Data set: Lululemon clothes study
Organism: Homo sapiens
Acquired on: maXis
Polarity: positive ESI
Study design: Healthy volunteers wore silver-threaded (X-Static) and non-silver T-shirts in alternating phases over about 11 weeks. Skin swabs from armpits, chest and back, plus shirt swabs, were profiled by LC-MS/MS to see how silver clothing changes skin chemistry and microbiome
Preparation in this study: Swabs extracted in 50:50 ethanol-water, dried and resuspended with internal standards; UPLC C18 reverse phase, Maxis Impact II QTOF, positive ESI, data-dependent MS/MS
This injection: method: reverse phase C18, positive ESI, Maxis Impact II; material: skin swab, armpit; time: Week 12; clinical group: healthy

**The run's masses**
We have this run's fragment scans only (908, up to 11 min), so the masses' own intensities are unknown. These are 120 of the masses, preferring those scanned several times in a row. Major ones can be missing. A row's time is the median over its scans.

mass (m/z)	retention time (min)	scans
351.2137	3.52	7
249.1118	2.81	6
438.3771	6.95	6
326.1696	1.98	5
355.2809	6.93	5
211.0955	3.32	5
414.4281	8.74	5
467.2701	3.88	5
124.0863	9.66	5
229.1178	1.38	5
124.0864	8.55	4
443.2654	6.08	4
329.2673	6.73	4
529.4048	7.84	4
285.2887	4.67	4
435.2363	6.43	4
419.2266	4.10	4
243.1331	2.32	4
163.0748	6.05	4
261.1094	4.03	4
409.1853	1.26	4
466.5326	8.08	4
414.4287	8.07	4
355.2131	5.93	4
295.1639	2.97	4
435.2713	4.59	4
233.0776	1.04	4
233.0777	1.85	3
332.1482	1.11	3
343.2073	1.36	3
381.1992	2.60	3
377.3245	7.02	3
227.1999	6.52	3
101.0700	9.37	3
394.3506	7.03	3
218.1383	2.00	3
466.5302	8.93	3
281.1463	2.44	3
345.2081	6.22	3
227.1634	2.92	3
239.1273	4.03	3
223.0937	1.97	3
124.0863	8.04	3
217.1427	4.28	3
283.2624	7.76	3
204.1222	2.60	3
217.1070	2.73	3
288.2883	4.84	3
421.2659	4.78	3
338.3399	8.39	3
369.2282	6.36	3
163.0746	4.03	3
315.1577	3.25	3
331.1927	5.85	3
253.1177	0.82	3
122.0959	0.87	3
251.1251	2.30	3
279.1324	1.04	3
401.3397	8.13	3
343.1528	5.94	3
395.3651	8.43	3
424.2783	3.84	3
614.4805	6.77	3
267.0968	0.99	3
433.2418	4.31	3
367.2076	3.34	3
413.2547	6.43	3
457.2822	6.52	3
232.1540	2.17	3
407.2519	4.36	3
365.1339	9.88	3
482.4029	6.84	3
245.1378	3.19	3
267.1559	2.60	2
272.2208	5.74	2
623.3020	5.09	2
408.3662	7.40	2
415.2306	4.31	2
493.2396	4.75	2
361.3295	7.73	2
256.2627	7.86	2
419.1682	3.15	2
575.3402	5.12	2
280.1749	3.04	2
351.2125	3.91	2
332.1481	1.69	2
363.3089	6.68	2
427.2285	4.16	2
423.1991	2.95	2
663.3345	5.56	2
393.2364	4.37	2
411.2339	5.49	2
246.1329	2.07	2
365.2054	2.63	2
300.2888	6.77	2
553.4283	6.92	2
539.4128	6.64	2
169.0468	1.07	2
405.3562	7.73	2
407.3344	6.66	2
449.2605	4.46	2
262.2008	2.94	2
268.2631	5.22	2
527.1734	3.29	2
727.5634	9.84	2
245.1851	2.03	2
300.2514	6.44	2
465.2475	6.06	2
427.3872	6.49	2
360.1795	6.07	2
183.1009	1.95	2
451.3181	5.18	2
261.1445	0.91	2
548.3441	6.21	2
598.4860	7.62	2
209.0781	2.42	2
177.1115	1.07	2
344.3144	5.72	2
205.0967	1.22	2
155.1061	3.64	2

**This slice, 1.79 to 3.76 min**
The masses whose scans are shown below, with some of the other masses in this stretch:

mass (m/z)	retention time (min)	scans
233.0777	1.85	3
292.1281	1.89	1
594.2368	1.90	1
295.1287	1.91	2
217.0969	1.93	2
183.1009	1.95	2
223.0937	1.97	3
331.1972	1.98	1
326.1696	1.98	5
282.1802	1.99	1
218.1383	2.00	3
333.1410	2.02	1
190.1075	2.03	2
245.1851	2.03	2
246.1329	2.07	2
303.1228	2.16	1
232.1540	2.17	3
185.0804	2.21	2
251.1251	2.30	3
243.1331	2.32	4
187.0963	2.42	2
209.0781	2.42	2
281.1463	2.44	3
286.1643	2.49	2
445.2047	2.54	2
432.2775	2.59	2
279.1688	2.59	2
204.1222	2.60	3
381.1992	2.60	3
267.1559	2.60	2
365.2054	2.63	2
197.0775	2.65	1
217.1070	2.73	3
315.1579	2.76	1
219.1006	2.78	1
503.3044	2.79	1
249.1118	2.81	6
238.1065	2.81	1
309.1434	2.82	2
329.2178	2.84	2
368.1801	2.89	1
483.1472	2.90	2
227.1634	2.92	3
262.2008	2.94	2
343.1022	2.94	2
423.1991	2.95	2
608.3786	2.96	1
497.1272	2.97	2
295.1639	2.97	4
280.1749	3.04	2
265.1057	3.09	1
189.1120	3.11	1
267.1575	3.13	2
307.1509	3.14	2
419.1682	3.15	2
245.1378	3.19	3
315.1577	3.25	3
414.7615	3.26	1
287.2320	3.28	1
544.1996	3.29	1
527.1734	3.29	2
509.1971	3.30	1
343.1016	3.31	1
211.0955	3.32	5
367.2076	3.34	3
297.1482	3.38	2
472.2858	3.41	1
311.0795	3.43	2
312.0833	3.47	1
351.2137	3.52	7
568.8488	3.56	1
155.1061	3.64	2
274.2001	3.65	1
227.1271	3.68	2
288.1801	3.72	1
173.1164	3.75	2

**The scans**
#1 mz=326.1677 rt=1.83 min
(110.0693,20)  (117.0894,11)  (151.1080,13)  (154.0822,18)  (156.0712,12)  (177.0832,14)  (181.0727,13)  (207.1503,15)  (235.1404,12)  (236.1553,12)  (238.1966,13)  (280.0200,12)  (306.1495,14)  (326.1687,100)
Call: Formula: undetermined. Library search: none.

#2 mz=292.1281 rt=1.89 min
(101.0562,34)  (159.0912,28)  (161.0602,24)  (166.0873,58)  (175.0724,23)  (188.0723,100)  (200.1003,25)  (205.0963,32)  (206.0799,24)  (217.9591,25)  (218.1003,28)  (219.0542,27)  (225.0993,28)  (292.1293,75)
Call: Ion formula probably C14H18N3O4+. This scan alone may not settle the call. Confidence 0.72.
Candidates for C14H17N3O4 [M+H]+, with the chance of each: NC(CO)C(=O)NC(Cc1c[nH]c2ccccc12)C(=O)O, p=0.24; something else, p=0.76
Peak assignments: 292.1293: C14H18N3O4+ precursor; 206.0799: C11H12NO3+; 205.0963: C11H13N2O2+; 188.0723: C11H10NO2+; 175.0724: C6H11N2O4+; 166.0873: C9H12NO2+; 161.0602: C10H9O2+; 159.0912: C10H11N2+

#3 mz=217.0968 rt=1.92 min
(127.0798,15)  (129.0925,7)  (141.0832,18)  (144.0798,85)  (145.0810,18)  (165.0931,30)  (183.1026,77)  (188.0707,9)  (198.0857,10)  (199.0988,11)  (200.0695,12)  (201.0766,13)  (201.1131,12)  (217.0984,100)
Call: Ion C12H13N2O2+, likely [M+H]+ of C12H12N2O2; structure open.

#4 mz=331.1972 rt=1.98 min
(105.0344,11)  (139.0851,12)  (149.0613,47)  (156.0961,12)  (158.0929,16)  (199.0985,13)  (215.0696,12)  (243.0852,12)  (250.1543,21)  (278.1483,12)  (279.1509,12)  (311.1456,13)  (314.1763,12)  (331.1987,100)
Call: Formula: undetermined. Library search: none.

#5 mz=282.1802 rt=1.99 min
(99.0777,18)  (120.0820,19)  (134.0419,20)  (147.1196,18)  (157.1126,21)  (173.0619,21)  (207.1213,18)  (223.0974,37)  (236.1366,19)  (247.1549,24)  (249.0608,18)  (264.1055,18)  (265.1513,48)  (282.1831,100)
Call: Ion formula probably C14H24N3O3+. Another ion of the same compound would help confirm this. Much of the strong signal is not assigned to this ion.

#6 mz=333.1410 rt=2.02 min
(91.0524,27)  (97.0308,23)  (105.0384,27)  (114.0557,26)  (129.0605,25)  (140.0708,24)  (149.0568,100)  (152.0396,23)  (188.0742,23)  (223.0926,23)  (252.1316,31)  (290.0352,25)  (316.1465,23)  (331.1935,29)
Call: Fragments with one fitting formula: 114.0557 C5H8NO2+. Formula: undetermined. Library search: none.

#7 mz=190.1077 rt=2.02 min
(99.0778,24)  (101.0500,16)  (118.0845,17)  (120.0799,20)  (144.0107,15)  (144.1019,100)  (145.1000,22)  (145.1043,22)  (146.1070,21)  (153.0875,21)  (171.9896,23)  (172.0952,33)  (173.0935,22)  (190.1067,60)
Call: Ion formula probably C8H16NO4+.

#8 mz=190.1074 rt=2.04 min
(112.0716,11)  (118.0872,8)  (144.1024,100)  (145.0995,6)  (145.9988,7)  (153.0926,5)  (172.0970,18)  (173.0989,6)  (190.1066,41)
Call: The ion is C8H16NO4+. Confidence 1.00. Likely class: Carboxylic acids and derivatives.
Peak assignments: 190.1066: C8H16NO4+ precursor; 172.0970: C8H14NO3+; 144.1024: C7H14NO2+; 118.0872: C5H12NO2+

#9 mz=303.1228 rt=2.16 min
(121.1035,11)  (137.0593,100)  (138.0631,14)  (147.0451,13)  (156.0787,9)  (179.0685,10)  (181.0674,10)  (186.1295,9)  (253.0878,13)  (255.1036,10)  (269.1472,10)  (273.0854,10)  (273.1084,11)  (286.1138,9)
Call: The ion is C17H19O5+. Confidence 0.92.
Peak assignments: 255.1036: C16H15O3+; 253.0878: C16H13O3+; 179.0685: C10H11O3+; 147.0451: C9H7O2+; 137.0593: C8H9O2+

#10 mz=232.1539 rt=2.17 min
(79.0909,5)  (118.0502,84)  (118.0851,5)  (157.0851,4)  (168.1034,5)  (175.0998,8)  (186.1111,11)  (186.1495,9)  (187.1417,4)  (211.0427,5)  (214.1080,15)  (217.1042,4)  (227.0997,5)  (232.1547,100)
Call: Ion formula probably C11H22NO4+. Confidence 0.58.
Peak assignments: 232.1547: C11H22NO4+ precursor; 186.1495: C10H20NO2+; 186.1111: C9H16NO3+; 168.1034: C9H14NO2+; 157.0851: C8H13O3+; 118.0851: C5H12NO2+; 118.0502: C4H8NO3+

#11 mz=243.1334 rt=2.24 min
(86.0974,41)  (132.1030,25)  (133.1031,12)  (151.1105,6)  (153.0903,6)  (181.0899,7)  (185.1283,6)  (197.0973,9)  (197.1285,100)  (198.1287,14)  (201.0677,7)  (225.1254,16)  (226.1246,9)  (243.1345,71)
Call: Ion C11H19N2O4+, likely [M+H]+ of C11H18N2O4; structure open. Confidence 0.85. Likely class: Carboxylic acids and derivatives.
Candidates for C11H18N2O4 [M+H]+, with the chance of each: Pyroglutamylleucine, CC(C)CC(NC(=O)C1CCC(=O)N1)C(=O)O, p=0.38; PyroglutamylIsoleucine, CCC(C)C(NC(=O)C1CCC(=O)N1)C(=O)O, p=0.07; 2-[(5-oxopyrrolidine-2-carbonyl)amino]hexanoic acid, CCCCC(NC(=O)C1CCC(=O)N1)C(=O)O, p=0.05; something else, p=0.50
Peak assignments: 243.1345: C11H19N2O4+ precursor; 225.1254: C11H17N2O3+; 197.1285: C10H17N2O2+; 185.1283: C9H17N2O2+; 153.0903: C9H13O2+; 151.1105: C10H15O+; 133.1031: C10H13+; 132.1030: C6H14NO2+; 86.0974: C5H12N+

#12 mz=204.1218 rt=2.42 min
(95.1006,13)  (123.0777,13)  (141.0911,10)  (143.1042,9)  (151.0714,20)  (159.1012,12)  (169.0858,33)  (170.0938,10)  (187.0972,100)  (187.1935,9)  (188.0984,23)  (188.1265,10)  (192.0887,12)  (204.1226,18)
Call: Ion C9H18NO4+, likely [M+NH4]+ of C9H14O4; structure open. Confidence 0.93.
Candidates for C9H14O4 [M+NH4]+, with the chance of each: 5-(2-Methylpropyl)tetrahydro-2-oxo-3-furancarboxylic acid, CC(C)CC1CC(C(=O)O)C(=O)O1, p=0.12; 5-Butyltetrahydro-2-oxo-3-furancarboxylic acid, CCCCC1CC(C(=O)O)C(=O)O1, p=0.05; 3-(Carboxymethyl)-2,2-dimethylcyclobutanecarboxylic acid, CC1(C)C(CC(=O)O)CC1C(=O)O, p=0.03; 4-butyl-5-oxooxolane-2-carboxylic acid, CCCCC1CC(C(=O)O)OC1=O, p=0.03; something else, p=0.77
Peak assignments: 204.1226: C9H18NO4+ precursor; 187.0972: C9H15O4+; 169.0858: C9H13O3+; 159.1012: C8H15O3+; 141.0911: C8H13O2+

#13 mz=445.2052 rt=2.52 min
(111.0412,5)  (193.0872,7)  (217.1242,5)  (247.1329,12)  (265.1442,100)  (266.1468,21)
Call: [M+H]+ of C21H32O10; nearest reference CC(C=CC1(O)C2(C)COC1(C)CC(OC1OC(CO)C(O)C(O)C1O)C2)=CC(=O)O, or a close isomer. Class: Prenol lipids.
Peak assignments: 265.1442: C15H21O4+; 247.1329: C15H19O3+; 217.1242: C14H17O2+; 193.0872: C11H13O3+

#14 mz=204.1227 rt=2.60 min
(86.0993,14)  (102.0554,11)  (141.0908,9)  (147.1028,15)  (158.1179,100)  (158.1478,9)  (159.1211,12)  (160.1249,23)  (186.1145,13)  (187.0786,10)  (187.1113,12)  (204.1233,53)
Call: The ion is C9H18NO4+. Confidence 0.92. Likely class: Carboxylic acids and derivatives.
Peak assignments: 204.1233: C9H18NO4+ precursor; 186.1145: C9H16NO3+; 158.1179: C8H16NO2+; 147.1028: C7H15O3+; 141.0908: C8H13O2+; 102.0554: C4H8NO2+

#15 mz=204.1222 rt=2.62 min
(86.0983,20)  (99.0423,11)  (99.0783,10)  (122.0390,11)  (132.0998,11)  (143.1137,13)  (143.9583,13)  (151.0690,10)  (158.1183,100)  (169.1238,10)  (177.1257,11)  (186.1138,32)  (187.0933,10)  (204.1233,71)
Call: The ion is C9H18NO4+. Confidence 0.99. Likely class: Carboxylic acids and derivatives.
Peak assignments: 204.1233: C9H18NO4+ precursor; 186.1138: C9H16NO3+; 158.1183: C8H16NO2+; 99.0423: C5H7O2+; 86.0983: C5H12N+

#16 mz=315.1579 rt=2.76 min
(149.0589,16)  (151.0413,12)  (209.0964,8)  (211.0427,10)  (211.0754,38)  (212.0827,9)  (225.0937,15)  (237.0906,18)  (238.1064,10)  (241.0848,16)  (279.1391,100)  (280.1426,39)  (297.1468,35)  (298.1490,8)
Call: Ion C19H23O4+, likely [M+H]+ of C19H22O4; structure open. Confidence 0.92.
Candidates for C19H22O4 [M+H]+, with the chance of each: Oc1ccc2cc1Oc1ccc(cc1)CCC(O)CC(O)CC2, p=0.31; Oc1ccc2cc1Oc1ccc(cc1)CCCCC(O)C(O)C2 (in silico), p=0.04; Oc1ccc2cc1Oc1ccc(cc1)C(O)CCCC(O)CC2, p=0.04; Oc1ccc2cc1Oc1ccc(cc1)C(O)CC(O)CCCC2, p=0.03; something else, p=0.58
Peak assignments: 297.1468: C19H21O3+; 279.1391: C19H19O2+; 241.0848: C15H13O3+; 237.0906: C16H13O2+; 225.0937: C15H13O2+; 211.0754: C14H11O2+; 209.0964: C15H13O+; 149.0589: C9H9O2+

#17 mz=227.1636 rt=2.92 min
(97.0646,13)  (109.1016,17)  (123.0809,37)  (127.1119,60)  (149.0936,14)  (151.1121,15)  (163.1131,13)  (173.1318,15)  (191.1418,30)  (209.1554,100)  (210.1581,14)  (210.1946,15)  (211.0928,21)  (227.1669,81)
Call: The ion is C13H23O3+. Confidence 0.98.
Peak assignments: 227.1669: C13H23O3+ precursor; 209.1554: C13H21O2+; 191.1418: C13H19O+; 173.1318: C13H17+; 163.1131: C11H15O+; 151.1121: C10H15O+; 127.1119: C8H15O+; 123.0809: C8H11O+; 109.1016: C8H13+; 97.0646: C6H9O+

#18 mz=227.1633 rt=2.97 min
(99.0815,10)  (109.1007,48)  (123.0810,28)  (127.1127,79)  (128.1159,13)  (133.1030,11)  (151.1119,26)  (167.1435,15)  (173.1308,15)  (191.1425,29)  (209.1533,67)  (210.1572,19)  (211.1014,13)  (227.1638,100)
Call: The ion is C13H23O3+. Confidence 1.00.
Peak assignments: 227.1638: C13H23O3+ precursor; 209.1533: C13H21O2+; 191.1425: C13H19O+; 173.1308: C13H17+; 167.1435: C11H19O+; 151.1119: C10H15O+; 133.1030: C10H13+; 127.1127: C8H15O+; 123.0810: C8H11O+; 109.1007: C8H13+; 99.0815: C6H11O+

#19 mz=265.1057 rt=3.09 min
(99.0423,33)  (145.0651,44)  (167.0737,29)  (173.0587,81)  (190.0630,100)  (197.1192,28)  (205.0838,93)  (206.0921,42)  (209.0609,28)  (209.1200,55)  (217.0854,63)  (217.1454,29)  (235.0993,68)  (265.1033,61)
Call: Ion formula probably C14H17O5+. Confidence 0.79.
Peak assignments: 235.0993: C13H15O4+; 217.0854: C13H13O3+; 205.0838: C12H13O3+; 173.0587: C11H9O2+; 145.0651: C10H9O+; 99.0423: C5H7O2+

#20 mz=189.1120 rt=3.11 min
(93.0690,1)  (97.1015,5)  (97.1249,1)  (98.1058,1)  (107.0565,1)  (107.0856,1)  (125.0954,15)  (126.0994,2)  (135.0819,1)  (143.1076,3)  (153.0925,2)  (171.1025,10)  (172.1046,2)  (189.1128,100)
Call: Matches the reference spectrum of Azelaic acid. Formula C9H16O4, ion [M+H]+, structure O=C(O)CCCCCCCC(=O)O. Lipid shorthand: FA 9:1;O2. (Lipids and lipid-like molecules / Fatty Acyls).
Peak assignments: 189.1128: C9H17O4+ precursor; 171.1025: C9H15O3+; 153.0925: C9H13O2+; 143.1076: C8H15O2+; 135.0819: C9H11O+; 125.0954: C8H13O+; 107.0856: C8H11+; 97.1015: C7H13+

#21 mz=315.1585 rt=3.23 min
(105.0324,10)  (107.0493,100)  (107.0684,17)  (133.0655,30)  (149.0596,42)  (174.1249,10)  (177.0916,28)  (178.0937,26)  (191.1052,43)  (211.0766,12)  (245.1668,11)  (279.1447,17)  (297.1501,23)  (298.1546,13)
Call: The ion is C19H23O4+. Confidence 0.95.
Peak assignments: 297.1501: C19H21O3+; 211.0766: C14H11O2+; 191.1052: C12H15O2+; 177.0916: C11H13O2+; 149.0596: C9H9O2+; 133.0655: C9H9O+; 107.0684: C4H11O3+; 107.0493: C7H7O+; 105.0324: C7H5O+

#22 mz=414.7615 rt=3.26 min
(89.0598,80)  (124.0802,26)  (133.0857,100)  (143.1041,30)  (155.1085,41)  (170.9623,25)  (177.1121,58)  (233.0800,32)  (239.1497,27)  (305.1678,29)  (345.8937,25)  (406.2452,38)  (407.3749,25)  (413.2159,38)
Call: Fragments with one fitting formula: 155.1085 C9H15O2+, 89.0598 C4H9O2+. Often a marker: 89.0598 (polyethylene glycol unit); isomers are possible. Formula: undetermined. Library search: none.

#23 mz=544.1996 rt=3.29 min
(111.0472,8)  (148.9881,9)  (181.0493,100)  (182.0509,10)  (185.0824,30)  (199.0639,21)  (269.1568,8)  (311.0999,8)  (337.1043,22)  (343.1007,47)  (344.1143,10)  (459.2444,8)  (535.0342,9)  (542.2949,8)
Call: Ion formula probably C24H34NO13+. Confidence 0.66.
Peak assignments: 343.1007: C15H19O9+; 185.0824: C9H13O4+; 181.0493: C9H9O4+

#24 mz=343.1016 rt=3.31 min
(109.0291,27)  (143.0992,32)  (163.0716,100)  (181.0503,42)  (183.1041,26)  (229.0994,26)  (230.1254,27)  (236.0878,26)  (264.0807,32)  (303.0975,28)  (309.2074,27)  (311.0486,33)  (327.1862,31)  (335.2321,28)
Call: Ion formula probably C15H19O9+. This spectrum alone may not be enough to confirm it. Much of the strong signal is not assigned to this ion.

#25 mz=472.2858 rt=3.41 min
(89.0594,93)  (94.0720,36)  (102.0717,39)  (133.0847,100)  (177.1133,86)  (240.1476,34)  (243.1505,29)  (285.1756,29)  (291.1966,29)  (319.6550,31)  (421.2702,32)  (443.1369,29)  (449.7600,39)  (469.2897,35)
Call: Fragments with one fitting formula: 89.0594 C4H9O2+. Often a marker: 89.0594 (polyethylene glycol unit); isomers are possible. Formula: undetermined. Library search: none.

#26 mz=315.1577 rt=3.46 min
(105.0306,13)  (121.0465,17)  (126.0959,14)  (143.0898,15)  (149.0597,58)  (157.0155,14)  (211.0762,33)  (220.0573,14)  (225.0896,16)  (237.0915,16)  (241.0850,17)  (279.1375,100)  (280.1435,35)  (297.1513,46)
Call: The ion is C19H23O4+. Confidence 0.95.
Peak assignments: 297.1513: C19H21O3+; 279.1375: C19H19O2+; 241.0850: C15H13O3+; 237.0915: C16H13O2+; 225.0896: C15H13O2+; 211.0762: C14H11O2+; 149.0597: C9H9O2+

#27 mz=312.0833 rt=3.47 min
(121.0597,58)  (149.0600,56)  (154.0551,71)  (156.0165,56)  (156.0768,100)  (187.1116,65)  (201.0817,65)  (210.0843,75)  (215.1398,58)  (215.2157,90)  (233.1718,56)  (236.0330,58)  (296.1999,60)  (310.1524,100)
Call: Ion formula probably C12H15N4O4S+. What was isolated is the M+1 isotope of that ion.

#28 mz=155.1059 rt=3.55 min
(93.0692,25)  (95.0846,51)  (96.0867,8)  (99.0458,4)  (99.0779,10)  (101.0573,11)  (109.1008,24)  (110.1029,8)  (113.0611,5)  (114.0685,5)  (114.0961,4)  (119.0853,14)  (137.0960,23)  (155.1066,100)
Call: Ion C9H15O2+, likely [M+H]+ of C9H14O2; structure open. Confidence 0.89.
Candidates for C9H14O2 [M+H]+, with the chance of each: 5-pent-1-enyloxolan-2-one, CCCC=CC1CCC(=O)O1, p=0.14; 5-(3-methylbut-1-enyl)oxolan-2-one, CC(C)C=CC1CCC(=O)O1, p=0.04; something else, p=0.82
Peak assignments: 155.1066: C9H15O2+ precursor; 137.0960: C9H13O+; 119.0853: C9H11+; 113.0611: C6H9O2+; 109.1008: C8H13+; 99.0458: C5H7O2+; 95.0846: C7H11+; 93.0692: C7H9+

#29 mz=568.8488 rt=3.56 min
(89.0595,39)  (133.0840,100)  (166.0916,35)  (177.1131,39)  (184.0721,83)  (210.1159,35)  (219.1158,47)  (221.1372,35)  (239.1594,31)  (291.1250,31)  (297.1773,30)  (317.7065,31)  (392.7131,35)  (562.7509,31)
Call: Fragments with one fitting formula: 89.0595 C4H9O2+. Often a marker: 89.0595 (polyethylene glycol unit); isomers are possible. Formula: undetermined. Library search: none.

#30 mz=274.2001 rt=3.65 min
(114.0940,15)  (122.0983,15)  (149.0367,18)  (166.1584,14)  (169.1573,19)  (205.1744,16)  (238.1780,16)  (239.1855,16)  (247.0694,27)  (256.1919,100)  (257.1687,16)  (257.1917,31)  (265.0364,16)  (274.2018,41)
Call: Ion formula probably C14H28NO4+.

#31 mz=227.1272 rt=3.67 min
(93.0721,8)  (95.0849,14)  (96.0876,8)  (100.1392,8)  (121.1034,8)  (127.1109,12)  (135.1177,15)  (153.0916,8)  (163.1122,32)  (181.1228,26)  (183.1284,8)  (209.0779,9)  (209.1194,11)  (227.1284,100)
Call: The ion is C12H19O4+. Confidence 0.99.
Peak assignments: 227.1284: C12H19O4+ precursor; 209.1194: C12H17O3+; 181.1228: C11H17O2+; 163.1122: C11H15O+; 153.0916: C9H13O2+; 135.1177: C10H15+; 127.1109: C8H15O+; 95.0849: C7H11+

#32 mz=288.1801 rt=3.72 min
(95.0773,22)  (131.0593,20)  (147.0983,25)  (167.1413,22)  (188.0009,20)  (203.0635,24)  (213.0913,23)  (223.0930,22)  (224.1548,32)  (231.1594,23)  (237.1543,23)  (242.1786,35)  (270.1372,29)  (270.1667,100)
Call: Formula: undetermined. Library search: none.

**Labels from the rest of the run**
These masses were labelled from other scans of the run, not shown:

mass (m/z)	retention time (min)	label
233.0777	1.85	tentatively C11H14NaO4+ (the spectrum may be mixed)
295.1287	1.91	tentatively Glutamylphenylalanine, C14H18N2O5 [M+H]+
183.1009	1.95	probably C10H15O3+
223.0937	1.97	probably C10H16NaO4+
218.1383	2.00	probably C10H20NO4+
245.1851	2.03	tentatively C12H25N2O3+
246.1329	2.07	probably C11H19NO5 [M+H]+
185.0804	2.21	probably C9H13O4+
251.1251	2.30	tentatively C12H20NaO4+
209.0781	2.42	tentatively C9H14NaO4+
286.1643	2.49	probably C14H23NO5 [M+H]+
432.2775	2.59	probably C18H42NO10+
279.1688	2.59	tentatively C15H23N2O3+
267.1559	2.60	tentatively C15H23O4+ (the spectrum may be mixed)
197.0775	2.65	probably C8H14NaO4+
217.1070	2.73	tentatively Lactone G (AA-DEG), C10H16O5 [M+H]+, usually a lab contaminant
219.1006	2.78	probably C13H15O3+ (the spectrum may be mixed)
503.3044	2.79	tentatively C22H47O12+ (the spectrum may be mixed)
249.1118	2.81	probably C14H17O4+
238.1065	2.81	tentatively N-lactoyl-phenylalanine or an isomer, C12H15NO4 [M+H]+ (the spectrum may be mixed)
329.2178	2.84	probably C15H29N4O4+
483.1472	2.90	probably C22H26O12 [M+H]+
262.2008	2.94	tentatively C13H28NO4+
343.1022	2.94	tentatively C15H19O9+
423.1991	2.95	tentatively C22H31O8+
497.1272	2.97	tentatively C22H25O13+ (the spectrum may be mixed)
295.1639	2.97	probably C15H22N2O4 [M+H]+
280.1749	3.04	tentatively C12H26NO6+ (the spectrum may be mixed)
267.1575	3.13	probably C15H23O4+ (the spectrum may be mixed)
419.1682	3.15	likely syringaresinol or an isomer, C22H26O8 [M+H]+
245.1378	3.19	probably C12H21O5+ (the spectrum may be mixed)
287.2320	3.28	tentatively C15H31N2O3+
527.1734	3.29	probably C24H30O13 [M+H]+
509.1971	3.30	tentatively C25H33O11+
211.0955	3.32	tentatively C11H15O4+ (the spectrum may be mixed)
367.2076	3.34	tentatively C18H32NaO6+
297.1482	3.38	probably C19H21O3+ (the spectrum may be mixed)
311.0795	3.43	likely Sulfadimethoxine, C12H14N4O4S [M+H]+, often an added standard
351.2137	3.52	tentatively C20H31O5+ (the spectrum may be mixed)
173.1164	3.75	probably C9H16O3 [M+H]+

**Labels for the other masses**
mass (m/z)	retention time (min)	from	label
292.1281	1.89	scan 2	tentatively C14H18N3O4+
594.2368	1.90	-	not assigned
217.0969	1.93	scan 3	probably C12H12N2O2 [M+H]+
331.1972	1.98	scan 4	not assigned
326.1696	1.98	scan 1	not assigned
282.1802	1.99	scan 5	tentatively C14H24N3O3+ (the spectrum may be mixed)
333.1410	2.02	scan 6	not assigned
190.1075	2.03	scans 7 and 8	tentatively C8H16NO4+
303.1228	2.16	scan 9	C17H19O5+
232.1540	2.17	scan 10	tentatively C11H22NO4+
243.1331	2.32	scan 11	probably C11H18N2O4 [M+H]+
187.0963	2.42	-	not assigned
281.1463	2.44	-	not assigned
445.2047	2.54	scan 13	tentatively CC(C=CC1(O)C2(C)COC1(C)CC(OC1OC(CO)C(O)C(O)C1O)C2)=CC(=O)O or an isomer, C21H32O10 [M+H]+
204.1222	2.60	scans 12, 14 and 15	probably C9H14O4 [M+NH4]+
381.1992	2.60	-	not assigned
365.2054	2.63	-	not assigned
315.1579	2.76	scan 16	probably C19H22O4 [M+H]+
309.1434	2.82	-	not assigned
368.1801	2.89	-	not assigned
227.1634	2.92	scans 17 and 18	C13H23O3+
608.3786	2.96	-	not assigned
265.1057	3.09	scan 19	tentatively C14H17O5+
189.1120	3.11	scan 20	putatively Azelaic acid, C9H16O4 [M+H]+
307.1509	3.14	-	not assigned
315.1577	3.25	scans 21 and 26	C19H23O4+
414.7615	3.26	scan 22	not assigned
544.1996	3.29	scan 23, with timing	probably [M+NH4]+ of the molecule that gives 527.1734 (C24H30O13)
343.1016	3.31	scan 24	tentatively C15H19O9+ (the spectrum may be mixed)
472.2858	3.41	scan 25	not assigned
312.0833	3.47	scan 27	perhaps an isotope peak of C12H15N4O4S+
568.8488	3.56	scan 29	not assigned
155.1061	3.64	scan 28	probably C9H14O2 [M+H]+
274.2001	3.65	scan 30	tentatively C14H28NO4+
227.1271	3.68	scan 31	C12H19O4+
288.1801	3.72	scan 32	not assigned

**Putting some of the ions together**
- At 3.29 min, 2 masses probably come from one molecule, C24H30O13: 527.1734 [M+H]+ and 544.1996 [M+NH4]+.